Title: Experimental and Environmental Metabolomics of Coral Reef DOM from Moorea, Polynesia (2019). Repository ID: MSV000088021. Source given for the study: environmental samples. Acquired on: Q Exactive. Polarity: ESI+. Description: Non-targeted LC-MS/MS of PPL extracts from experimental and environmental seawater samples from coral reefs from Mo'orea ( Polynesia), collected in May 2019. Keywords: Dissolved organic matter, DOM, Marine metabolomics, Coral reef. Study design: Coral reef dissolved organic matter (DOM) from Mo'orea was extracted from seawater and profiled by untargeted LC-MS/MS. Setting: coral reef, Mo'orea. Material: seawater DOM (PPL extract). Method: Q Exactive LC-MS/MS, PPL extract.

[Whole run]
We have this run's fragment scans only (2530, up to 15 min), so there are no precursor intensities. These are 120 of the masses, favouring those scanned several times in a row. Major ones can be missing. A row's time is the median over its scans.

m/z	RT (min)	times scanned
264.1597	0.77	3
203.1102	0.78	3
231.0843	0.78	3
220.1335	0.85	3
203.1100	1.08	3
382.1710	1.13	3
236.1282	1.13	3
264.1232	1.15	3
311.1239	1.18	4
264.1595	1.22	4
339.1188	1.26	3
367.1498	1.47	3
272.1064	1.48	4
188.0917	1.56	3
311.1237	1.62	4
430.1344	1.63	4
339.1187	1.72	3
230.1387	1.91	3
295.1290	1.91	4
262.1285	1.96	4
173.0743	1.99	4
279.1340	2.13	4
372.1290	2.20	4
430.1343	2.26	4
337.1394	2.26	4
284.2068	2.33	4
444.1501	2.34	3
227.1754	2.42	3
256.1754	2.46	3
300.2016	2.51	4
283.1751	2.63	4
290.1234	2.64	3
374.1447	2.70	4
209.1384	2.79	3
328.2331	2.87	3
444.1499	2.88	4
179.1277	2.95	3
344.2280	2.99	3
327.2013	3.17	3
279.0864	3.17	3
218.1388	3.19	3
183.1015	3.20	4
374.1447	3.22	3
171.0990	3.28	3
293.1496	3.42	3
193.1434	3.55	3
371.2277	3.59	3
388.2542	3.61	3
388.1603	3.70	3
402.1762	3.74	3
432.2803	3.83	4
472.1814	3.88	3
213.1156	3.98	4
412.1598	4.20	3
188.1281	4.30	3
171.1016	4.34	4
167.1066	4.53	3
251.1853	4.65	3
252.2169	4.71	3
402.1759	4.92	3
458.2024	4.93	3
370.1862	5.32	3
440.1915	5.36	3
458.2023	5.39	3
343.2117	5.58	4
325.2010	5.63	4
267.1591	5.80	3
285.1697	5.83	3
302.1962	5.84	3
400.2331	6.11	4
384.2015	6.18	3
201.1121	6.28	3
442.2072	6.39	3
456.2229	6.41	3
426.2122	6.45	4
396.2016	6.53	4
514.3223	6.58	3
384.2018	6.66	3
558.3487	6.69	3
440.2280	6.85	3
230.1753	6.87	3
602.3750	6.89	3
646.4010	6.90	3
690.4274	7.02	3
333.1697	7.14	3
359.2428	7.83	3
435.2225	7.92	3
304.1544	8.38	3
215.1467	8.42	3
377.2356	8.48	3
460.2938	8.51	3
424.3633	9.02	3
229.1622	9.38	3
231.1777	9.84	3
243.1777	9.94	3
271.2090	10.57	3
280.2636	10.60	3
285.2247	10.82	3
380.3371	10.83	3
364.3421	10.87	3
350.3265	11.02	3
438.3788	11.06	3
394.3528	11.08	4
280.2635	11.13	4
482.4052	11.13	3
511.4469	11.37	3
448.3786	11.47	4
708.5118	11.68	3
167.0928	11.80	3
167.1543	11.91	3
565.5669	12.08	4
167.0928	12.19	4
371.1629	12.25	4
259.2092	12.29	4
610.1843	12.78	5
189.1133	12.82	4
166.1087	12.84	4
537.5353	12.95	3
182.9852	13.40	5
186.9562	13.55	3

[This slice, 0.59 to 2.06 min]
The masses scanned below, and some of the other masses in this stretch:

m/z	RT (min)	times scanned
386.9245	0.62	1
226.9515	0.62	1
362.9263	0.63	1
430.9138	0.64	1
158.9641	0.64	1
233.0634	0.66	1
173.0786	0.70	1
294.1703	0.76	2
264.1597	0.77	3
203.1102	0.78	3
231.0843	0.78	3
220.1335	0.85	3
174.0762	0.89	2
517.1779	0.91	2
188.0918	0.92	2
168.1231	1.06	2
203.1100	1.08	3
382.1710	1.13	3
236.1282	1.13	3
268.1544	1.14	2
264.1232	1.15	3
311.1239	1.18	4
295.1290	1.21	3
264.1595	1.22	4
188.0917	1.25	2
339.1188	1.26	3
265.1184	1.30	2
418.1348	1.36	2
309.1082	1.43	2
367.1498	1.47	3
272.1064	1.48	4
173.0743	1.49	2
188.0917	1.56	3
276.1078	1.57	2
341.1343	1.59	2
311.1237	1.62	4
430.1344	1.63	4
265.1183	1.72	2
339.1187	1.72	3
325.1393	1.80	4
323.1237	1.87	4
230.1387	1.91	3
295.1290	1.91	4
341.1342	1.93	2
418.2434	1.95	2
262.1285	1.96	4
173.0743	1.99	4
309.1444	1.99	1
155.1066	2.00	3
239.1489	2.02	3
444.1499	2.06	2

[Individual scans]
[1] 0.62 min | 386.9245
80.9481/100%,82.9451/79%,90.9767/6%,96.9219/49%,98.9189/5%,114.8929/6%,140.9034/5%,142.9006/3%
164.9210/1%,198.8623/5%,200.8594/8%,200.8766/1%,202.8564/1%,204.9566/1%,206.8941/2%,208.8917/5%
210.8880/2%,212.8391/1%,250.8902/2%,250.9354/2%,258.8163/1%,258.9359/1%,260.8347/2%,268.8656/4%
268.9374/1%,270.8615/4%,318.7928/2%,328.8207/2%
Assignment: Likely inorganic or metal-containing ion.

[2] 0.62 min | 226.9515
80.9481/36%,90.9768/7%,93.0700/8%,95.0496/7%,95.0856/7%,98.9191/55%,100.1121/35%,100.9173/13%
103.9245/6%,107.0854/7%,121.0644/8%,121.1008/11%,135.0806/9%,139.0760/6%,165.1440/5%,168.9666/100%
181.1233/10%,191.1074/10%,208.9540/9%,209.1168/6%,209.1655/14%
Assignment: Likely salt cluster ion. A better scan would help confirm this.

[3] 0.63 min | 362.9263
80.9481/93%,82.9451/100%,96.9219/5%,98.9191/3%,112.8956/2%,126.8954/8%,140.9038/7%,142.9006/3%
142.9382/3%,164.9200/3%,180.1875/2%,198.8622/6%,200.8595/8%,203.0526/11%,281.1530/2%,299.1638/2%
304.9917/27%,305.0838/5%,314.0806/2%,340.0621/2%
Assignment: Likely salt cluster ion.

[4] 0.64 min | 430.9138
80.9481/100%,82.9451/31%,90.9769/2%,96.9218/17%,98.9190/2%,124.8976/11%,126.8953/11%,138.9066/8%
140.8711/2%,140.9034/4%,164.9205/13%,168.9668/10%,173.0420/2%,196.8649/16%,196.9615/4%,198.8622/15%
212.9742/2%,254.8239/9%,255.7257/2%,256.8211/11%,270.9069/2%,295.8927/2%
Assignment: Likely salt cluster ion.

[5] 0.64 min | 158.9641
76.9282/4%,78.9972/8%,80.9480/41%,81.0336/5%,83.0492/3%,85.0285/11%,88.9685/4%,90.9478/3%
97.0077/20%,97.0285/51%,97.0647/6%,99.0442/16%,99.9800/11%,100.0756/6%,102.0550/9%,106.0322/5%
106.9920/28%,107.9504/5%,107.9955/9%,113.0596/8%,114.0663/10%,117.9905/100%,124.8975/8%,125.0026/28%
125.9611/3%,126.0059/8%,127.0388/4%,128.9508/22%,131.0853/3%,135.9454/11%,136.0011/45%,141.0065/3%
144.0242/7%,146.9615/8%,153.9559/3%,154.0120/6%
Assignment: Likely salt cluster ion. A better scan would help confirm this.

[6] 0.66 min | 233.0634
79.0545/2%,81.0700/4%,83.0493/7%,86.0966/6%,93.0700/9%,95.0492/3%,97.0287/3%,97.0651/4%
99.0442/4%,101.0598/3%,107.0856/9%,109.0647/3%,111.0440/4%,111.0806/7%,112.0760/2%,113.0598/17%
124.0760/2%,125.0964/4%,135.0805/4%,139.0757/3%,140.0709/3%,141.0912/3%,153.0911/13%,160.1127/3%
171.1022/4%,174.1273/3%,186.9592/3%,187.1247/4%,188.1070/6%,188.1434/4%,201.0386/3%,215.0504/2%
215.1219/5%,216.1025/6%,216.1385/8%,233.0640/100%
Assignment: Low-mass fragments fit 140.0709 C7H10NO2+, 135.0805 C9H11O+, 112.0760 C6H10NO+, 109.0647 C7H9O+, 107.0856 C8H11+, 101.0598 C5H9O2+, 97.0287 C5H5O2+, 95.0492 C6H7O+, 93.0700 C7H9+, 83.0493 C5H7O+, 81.0700 C6H9+, 79.0545 C6H7+. No formula scored well. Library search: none.

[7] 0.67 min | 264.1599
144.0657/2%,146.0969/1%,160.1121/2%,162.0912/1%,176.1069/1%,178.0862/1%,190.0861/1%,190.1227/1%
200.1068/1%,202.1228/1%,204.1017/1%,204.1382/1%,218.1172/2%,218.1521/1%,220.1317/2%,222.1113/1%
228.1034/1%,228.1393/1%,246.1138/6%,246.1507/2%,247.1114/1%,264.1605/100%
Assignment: Ion formula C15H22NO3+; adduct and structure open.
Annotated peaks: 144.0657 C6H10NO3+ | 146.0969 C10H12N+ | 160.1121 C11H14N+ | 162.0912 C10H12NO+ | 176.1069 C11H14NO+ | 178.0862 C10H12NO2+ | 190.0861 C11H12NO2+ | 190.1227 C12H16NO+ | 200.1068 C13H14NO+ | 202.1228 C13H16NO+ | 204.1017 C12H14NO2+ | 204.1382 C13H18NO+ | 218.1172 C13H16NO2+ | 228.1393 C15H18NO+ | 264.1605 C15H22NO3+ (precursor)

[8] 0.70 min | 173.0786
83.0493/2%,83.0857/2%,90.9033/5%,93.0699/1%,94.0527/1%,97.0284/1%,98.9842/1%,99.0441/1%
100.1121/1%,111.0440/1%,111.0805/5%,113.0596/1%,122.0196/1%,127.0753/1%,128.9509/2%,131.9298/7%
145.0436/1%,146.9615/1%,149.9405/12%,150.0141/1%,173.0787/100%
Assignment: Likely inorganic or metal-containing ion. A better scan would help confirm this.

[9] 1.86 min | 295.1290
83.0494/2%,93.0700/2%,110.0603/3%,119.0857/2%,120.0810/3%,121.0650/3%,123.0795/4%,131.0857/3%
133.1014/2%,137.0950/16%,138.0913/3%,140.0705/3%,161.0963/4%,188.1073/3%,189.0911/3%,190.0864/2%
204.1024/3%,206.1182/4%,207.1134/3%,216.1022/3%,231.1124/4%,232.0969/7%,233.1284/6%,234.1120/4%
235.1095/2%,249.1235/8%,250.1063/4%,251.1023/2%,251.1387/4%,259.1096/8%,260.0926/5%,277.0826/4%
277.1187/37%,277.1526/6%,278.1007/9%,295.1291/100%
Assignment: Ion formula C14H19N2O5+; adduct and structure open.
Annotated peaks: 83.0494 C5H7O+ | 93.0700 C7H9+ | 110.0603 C6H8NO+ | 119.0857 C9H11+ | 120.0810 C8H10N+ | 121.0650 C8H9O+ | 123.0795 C8H11O+ | 131.0857 C10H11+ | 133.1014 C10H13+ | 138.0913 C8H12NO+ | 140.0705 C7H10NO2+ | 161.0963 C11H13O+ | 188.1073 C12H14NO+ | 189.0911 C12H13O2+ | 190.0864 C11H12NO2+ | 204.1024 C12H14NO2+ | 206.1182 C12H16NO2+ | 207.1134 C11H15N2O2+ | 216.1022 C13H14NO2+ | 231.1124 C13H15N2O2+ | 232.0969 C13H14NO3+ | 233.1284 C13H17N2O2+ | 234.1120 C13H16NO3+ | 249.1235 C13H17N2O3+ | 251.1023 C12H15N2O4+ | 251.1387 C13H19N2O3+ | 260.0926 C14H14NO4+ | 277.1187 C14H17N2O4+ | 295.1291 C14H19N2O5+ (precursor)

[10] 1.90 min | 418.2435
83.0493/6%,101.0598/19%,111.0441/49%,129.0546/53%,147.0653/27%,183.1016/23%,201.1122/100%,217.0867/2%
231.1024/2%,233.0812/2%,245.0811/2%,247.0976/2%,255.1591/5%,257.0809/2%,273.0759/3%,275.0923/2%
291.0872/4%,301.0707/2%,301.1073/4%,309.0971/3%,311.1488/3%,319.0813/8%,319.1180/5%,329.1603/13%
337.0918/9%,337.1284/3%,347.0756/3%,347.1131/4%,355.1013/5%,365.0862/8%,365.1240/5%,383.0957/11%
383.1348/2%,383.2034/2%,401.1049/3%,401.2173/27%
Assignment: Ion formula C20H36NO8+; adduct and structure open.
Annotated peaks: 83.0493 C5H7O+ | 101.0598 C5H9O2+ | 111.0441 C6H7O2+ | 129.0546 C6H9O3+ | 147.0653 C6H11O4+ | 183.1016 C10H15O3+ | 201.1122 C10H17O4+ | 255.1591 C14H23O4+ | 329.1603 C16H25O7+ | 401.2173 C20H33O8+

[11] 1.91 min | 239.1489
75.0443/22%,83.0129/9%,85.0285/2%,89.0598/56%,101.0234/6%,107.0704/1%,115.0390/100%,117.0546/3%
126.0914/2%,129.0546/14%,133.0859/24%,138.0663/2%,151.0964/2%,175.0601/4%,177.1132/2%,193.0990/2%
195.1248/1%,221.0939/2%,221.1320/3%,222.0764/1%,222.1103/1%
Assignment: C10H23O6+; most likely C10H22O6 as [M+H]+. No structure assigned.
Annotated peaks: 75.0443 C3H7O2+ | 83.0129 C4H3O2+ | 89.0598 C4H9O2+ | 101.0234 C4H5O3+ | 115.0390 C5H7O3+ | 129.0546 C6H9O3+ | 133.0859 C6H13O3+

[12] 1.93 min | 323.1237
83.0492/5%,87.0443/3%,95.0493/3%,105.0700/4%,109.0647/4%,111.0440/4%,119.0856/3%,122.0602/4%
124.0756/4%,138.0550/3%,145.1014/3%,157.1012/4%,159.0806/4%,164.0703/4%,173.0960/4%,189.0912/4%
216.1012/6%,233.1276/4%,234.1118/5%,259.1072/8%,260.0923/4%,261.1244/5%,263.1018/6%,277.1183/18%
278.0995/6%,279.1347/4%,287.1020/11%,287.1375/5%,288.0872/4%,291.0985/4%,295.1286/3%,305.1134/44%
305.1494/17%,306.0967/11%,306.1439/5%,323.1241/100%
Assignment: Ion formula C15H19N2O6+; adduct and structure open.
Annotated peaks: 83.0492 C5H7O+ | 87.0443 C4H7O2+ | 95.0493 C6H7O+ | 105.0700 C8H9+ | 109.0647 C7H9O+ | 111.0440 C6H7O2+ | 119.0856 C9H11+ | 122.0602 C7H8NO+ | 124.0756 C7H10NO+ | 138.0550 C7H8NO2+ | 145.1014 C11H13+ | 157.1012 C12H13+ | 159.0806 C11H11O+ | 164.0703 C9H10NO2+ | 173.0960 C12H13O+ | 189.0912 C12H13O2+ | 216.1012 C13H14NO2+ | 233.1276 C13H17N2O2+ | 234.1118 C13H16NO3+ | 259.1072 C14H15N2O3+ | 260.0923 C14H14NO4+ | 261.1244 C14H17N2O3+ | 263.1018 C13H15N2O4+ | 277.1183 C14H17N2O4+ | 279.1347 C14H19N2O4+ | 287.1020 C15H15N2O4+ | 288.0872 C15H14NO5+ | 291.0985 C14H15N2O5+ | 295.1286 C14H19N2O5+ | 305.1134 C15H17N2O5+ | 306.0967 C15H16NO6+ | 323.1241 C15H19N2O6+ (precursor)

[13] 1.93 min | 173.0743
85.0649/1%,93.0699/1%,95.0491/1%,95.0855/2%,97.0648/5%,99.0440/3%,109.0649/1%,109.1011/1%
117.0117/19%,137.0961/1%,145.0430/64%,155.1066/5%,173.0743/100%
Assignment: Ion formula probably C7H13N2OS+.
Annotated peaks: 97.0648 C6H9O+ | 117.0117 C3H5N2OS+ | 145.0430 C5H9N2OS+ | 173.0743 C7H13N2OS+ (precursor)

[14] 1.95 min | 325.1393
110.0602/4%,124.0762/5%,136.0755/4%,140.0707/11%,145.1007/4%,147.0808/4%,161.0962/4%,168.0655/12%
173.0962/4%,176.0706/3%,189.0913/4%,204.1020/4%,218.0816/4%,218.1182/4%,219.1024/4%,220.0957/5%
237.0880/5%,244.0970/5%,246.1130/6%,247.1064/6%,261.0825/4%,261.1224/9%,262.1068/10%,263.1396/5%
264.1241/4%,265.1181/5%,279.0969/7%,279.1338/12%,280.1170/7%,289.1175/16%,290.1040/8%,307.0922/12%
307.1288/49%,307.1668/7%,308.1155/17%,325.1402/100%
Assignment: Ion formula C15H21N2O6+; adduct and structure open.
Annotated peaks: 110.0602 C6H8NO+ | 124.0762 C7H10NO+ | 136.0755 C8H10NO+ | 140.0707 C7H10NO2+ | 145.1007 C11H13+ | 147.0808 C10H11O+ | 161.0962 C11H13O+ | 168.0655 C8H10NO3+ | 173.0962 C12H13O+ | 176.0706 C10H10NO2+ | 189.0913 C12H13O2+ | 204.1020 C12H14NO2+ | 218.0816 C12H12NO3+ | 218.1182 C13H16NO2+ | 219.1024 C13H15O3+ | 237.0880 C11H13N2O4+ | 244.0970 C14H14NO3+ | 246.1130 C14H16NO3+ | 262.1068 C14H16NO4+ | 263.1396 C14H19N2O3+ | 264.1241 C14H18NO4+ | 265.1181 C13H17N2O4+ | 279.0969 C13H15N2O5+ | 279.1338 C14H19N2O4+ | 289.1175 C15H17N2O4+ | 307.1288 C15H19N2O5+ | 325.1402 C15H21N2O6+ (precursor)

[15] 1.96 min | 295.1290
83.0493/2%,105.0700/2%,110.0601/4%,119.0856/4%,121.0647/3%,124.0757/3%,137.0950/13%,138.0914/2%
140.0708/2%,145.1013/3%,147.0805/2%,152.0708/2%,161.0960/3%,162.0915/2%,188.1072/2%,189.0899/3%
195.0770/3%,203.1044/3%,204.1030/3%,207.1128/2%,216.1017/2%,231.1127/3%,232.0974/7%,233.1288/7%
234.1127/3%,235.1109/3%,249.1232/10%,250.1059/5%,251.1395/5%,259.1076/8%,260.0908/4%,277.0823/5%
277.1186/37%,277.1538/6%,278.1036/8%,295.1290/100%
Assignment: Ion formula C14H19N2O5+; adduct and structure open.
Annotated peaks: 83.0493 C5H7O+ | 105.0700 C8H9+ | 110.0601 C6H8NO+ | 119.0856 C9H11+ | 121.0647 C8H9O+ | 124.0757 C7H10NO+ | 138.0914 C8H12NO+ | 140.0708 C7H10NO2+ | 145.1013 C11H13+ | 147.0805 C10H11O+ | 152.0708 C8H10NO2+ | 161.0960 C11H13O+ | 162.0915 C10H12NO+ | 188.1072 C12H14NO+ | 195.0770 C9H11N2O3+ | 204.1030 C12H14NO2+ | 207.1128 C11H15N2O2+ | 216.1017 C13H14NO2+ | 231.1127 C13H15N2O2+ | 232.0974 C13H14NO3+ | 233.1288 C13H17N2O2+ | 234.1127 C13H16NO3+ | 249.1232 C13H17N2O3+ | 251.1395 C13H19N2O3+ | 259.1076 C14H15N2O3+ | 277.1186 C14H17N2O4+ | 295.1290 C14H19N2O5+ (precursor)

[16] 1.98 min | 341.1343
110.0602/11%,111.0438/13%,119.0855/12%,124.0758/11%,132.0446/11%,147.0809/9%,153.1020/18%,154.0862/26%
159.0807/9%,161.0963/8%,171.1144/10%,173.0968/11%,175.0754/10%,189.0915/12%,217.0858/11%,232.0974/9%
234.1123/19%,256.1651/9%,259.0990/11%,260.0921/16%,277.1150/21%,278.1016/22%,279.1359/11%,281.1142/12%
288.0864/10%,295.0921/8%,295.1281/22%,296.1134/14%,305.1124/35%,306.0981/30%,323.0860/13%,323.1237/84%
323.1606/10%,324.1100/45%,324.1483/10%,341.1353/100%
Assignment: Ion formula C15H21N2O7+; adduct and structure open.
Annotated peaks: 110.0602 C6H8NO+ | 111.0438 C6H7O2+ | 119.0855 C9H11+ | 124.0758 C7H10NO+ | 132.0446 C8H6NO+ | 147.0809 C10H11O+ | 153.1020 C8H13N2O+ | 154.0862 C8H12NO2+ | 159.0807 C11H11O+ | 161.0963 C11H13O+ | 173.0968 C12H13O+ | 175.0754 C11H11O2+ | 189.0915 C12H13O2+ | 217.0858 C13H13O3+ | 232.0974 C13H14NO3+ | 234.1123 C13H16NO3+ | 260.0921 C14H14NO4+ | 278.1016 C14H16NO5+ | 281.1142 C13H17N2O5+ | 288.0864 C15H14NO5+ | 295.0921 C13H15N2O6+ | 295.1281 C14H19N2O5+ | 296.1134 C14H18NO6+ | 305.1124 C15H17N2O5+ | 306.0981 C15H16NO6+ | 323.1237 C15H19N2O6+ | 341.1353 C15H21N2O7+ (precursor)

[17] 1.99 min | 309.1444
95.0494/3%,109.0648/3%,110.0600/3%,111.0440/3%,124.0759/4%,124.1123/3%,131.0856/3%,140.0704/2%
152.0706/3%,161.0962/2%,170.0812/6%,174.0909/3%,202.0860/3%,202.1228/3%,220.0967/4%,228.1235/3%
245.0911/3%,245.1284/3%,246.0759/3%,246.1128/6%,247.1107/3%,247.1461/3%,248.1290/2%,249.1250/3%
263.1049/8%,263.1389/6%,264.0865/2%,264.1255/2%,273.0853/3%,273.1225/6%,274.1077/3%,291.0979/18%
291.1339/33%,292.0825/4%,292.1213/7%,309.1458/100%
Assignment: Ion formula C15H21N2O5+; adduct and structure open.
Annotated peaks: 95.0494 C6H7O+ | 109.0648 C7H9O+ | 110.0600 C6H8NO+ | 111.0440 C6H7O2+ | 124.0759 C7H10NO+ | 124.1123 C8H14N+ | 131.0856 C10H11+ | 140.0704 C7H10NO2+ | 152.0706 C8H10NO2+ | 161.0962 C11H13O+ | 170.0812 C8H12NO3+ | 174.0909 C11H12NO+ | 202.0860 C12H12NO2+ | 202.1228 C13H16NO+ | 220.0967 C12H14NO3+ | 228.1235 C11H18NO4+ | 245.1284 C14H17N2O2+ | 246.0759 C13H12NO4+ | 246.1128 C14H16NO3+ | 248.1290 C14H18NO3+ | 263.1389 C14H19N2O3+ | 264.0865 C13H14NO5+ | 273.1225 C15H17N2O3+ | 274.1077 C15H16NO4+ | 291.1339 C15H19N2O4+ | 309.1458 C15H21N2O5+ (precursor)

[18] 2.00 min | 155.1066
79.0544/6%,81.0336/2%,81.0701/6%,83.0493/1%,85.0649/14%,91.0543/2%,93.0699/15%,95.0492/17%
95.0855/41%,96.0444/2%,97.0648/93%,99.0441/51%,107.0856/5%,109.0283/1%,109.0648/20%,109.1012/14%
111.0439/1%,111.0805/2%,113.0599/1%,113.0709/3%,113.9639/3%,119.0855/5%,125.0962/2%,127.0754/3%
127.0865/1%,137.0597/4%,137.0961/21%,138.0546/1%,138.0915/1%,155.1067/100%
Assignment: C9H15O2+; most likely C9H14O2 as [M+H]+. No structure assigned.
Candidates for C9H14O2 [M+H]+, with the chance of each: 4-Oxo-2-nonenal, CCCCCC(=O)C=CC=O (0.09) | 3Z-Nonen-2,5-dione, CCCCC(=O)C=CC(C)=O (0.06) | 5-pentyl-3H-furan-2-one, CCCCCC1=CCC(=O)O1 (0.05) | (5-butylfuran-2-yl)methanol, CCCCc1ccc(CO)o1 (0.03) | not listed (0.77)
Annotated peaks: 79.0544 C6H7+ | 81.0701 C6H9+ | 85.0649 C5H9O+ | 93.0699 C7H9+ | 95.0492 C6H7O+ | 95.0855 C7H11+ | 97.0648 C6H9O+ | 99.0441 C5H7O2+ | 107.0856 C8H11+ | 109.0648 C7H9O+ | 109.1012 C8H13+ | 119.0855 C9H11+ | 137.0961 C9H13O+ | 155.1067 C9H15O2+ (precursor)

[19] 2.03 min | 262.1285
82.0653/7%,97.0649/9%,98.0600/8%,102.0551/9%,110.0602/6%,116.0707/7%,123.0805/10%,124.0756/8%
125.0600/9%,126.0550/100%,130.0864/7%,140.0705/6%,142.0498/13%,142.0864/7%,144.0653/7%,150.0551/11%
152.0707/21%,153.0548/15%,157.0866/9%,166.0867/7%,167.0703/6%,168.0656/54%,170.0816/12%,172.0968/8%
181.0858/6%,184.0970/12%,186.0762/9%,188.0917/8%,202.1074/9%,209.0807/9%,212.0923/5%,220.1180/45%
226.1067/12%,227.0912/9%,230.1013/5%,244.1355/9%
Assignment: Ion formula C11H20NO6+; adduct and structure open.
Annotated peaks: 82.0653 C5H8N+ | 97.0649 C6H9O+ | 98.0600 C5H8NO+ | 102.0551 C4H8NO2+ | 110.0602 C6H8NO+ | 116.0707 C5H10NO2+ | 123.0805 C8H11O+ | 124.0756 C7H10NO+ | 125.0600 C7H9O2+ | 126.0550 C6H8NO2+ | 130.0864 C6H12NO2+ | 140.0705 C7H10NO2+ | 142.0498 C6H8NO3+ | 142.0864 C7H12NO2+ | 144.0653 C6H10NO3+ | 150.0551 C8H8NO2+ | 152.0707 C8H10NO2+ | 153.0548 C8H9O3+ | 157.0866 C8H13O3+ | 166.0867 C9H12NO2+ | 167.0703 C9H11O3+ | 168.0656 C8H10NO3+ | 170.0816 C8H12NO3+ | 172.0968 C8H14NO3+ | 181.0858 C10H13O3+ | 184.0970 C9H14NO3+ | 186.0762 C8H12NO4+ | 188.0917 C8H14NO4+ | 202.1074 C9H16NO4+ | 209.0807 C11H13O4+ | 212.0923 C10H14NO4+ | 220.1180 C9H18NO5+ | 226.1067 C11H16NO4+ | 227.0912 C11H15O5+

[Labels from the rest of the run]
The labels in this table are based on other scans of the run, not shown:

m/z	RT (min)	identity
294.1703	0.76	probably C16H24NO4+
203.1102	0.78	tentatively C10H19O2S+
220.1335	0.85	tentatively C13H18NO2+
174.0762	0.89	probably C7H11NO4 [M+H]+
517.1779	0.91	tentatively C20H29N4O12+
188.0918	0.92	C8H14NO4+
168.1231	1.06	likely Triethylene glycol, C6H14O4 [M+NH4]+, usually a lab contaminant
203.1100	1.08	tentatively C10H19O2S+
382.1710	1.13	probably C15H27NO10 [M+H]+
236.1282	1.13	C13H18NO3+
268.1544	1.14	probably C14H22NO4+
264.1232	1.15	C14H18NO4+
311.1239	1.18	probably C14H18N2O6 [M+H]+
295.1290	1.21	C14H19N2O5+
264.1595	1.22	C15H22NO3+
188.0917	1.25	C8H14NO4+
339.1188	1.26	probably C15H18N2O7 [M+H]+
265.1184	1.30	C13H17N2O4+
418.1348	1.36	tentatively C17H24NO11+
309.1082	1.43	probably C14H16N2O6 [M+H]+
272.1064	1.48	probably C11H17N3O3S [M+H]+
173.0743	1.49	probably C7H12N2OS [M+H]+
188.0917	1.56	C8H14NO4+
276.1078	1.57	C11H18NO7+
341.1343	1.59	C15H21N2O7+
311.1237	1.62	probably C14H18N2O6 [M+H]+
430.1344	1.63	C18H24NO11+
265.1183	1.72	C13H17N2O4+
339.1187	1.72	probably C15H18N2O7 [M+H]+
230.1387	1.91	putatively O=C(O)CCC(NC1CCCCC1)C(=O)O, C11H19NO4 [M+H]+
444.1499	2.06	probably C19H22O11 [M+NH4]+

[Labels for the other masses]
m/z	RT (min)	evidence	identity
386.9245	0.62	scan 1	probably an inorganic or metal-containing ion
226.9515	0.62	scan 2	probably a salt cluster ion
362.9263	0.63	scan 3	probably a salt cluster ion
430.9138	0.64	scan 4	probably a salt cluster ion
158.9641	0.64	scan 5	probably a salt cluster ion
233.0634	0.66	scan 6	unknown
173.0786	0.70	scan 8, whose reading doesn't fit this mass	unknown
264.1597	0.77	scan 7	C15H22NO3+
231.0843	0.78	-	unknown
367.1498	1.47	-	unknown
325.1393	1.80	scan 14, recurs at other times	C15H21N2O6+ (perhaps background, or a peak's tail)
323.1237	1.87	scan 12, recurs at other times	C15H19N2O6+ (perhaps background, or a peak's tail)
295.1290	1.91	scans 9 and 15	C14H19N2O5+
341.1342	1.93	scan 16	C15H21N2O7+
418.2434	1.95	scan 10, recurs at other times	C20H36NO8+ (perhaps background, or a peak's tail)
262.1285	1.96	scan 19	C11H20NO6+
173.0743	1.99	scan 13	tentatively C7H13N2OS+
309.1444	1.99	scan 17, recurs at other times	C15H21N2O5+ (perhaps background, or a peak's tail)
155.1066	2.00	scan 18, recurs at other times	probably C9H14O2 [M+H]+ (perhaps background, or a peak's tail)
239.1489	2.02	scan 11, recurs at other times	probably C10H22O6 [M+H]+ (perhaps background, or a peak's tail)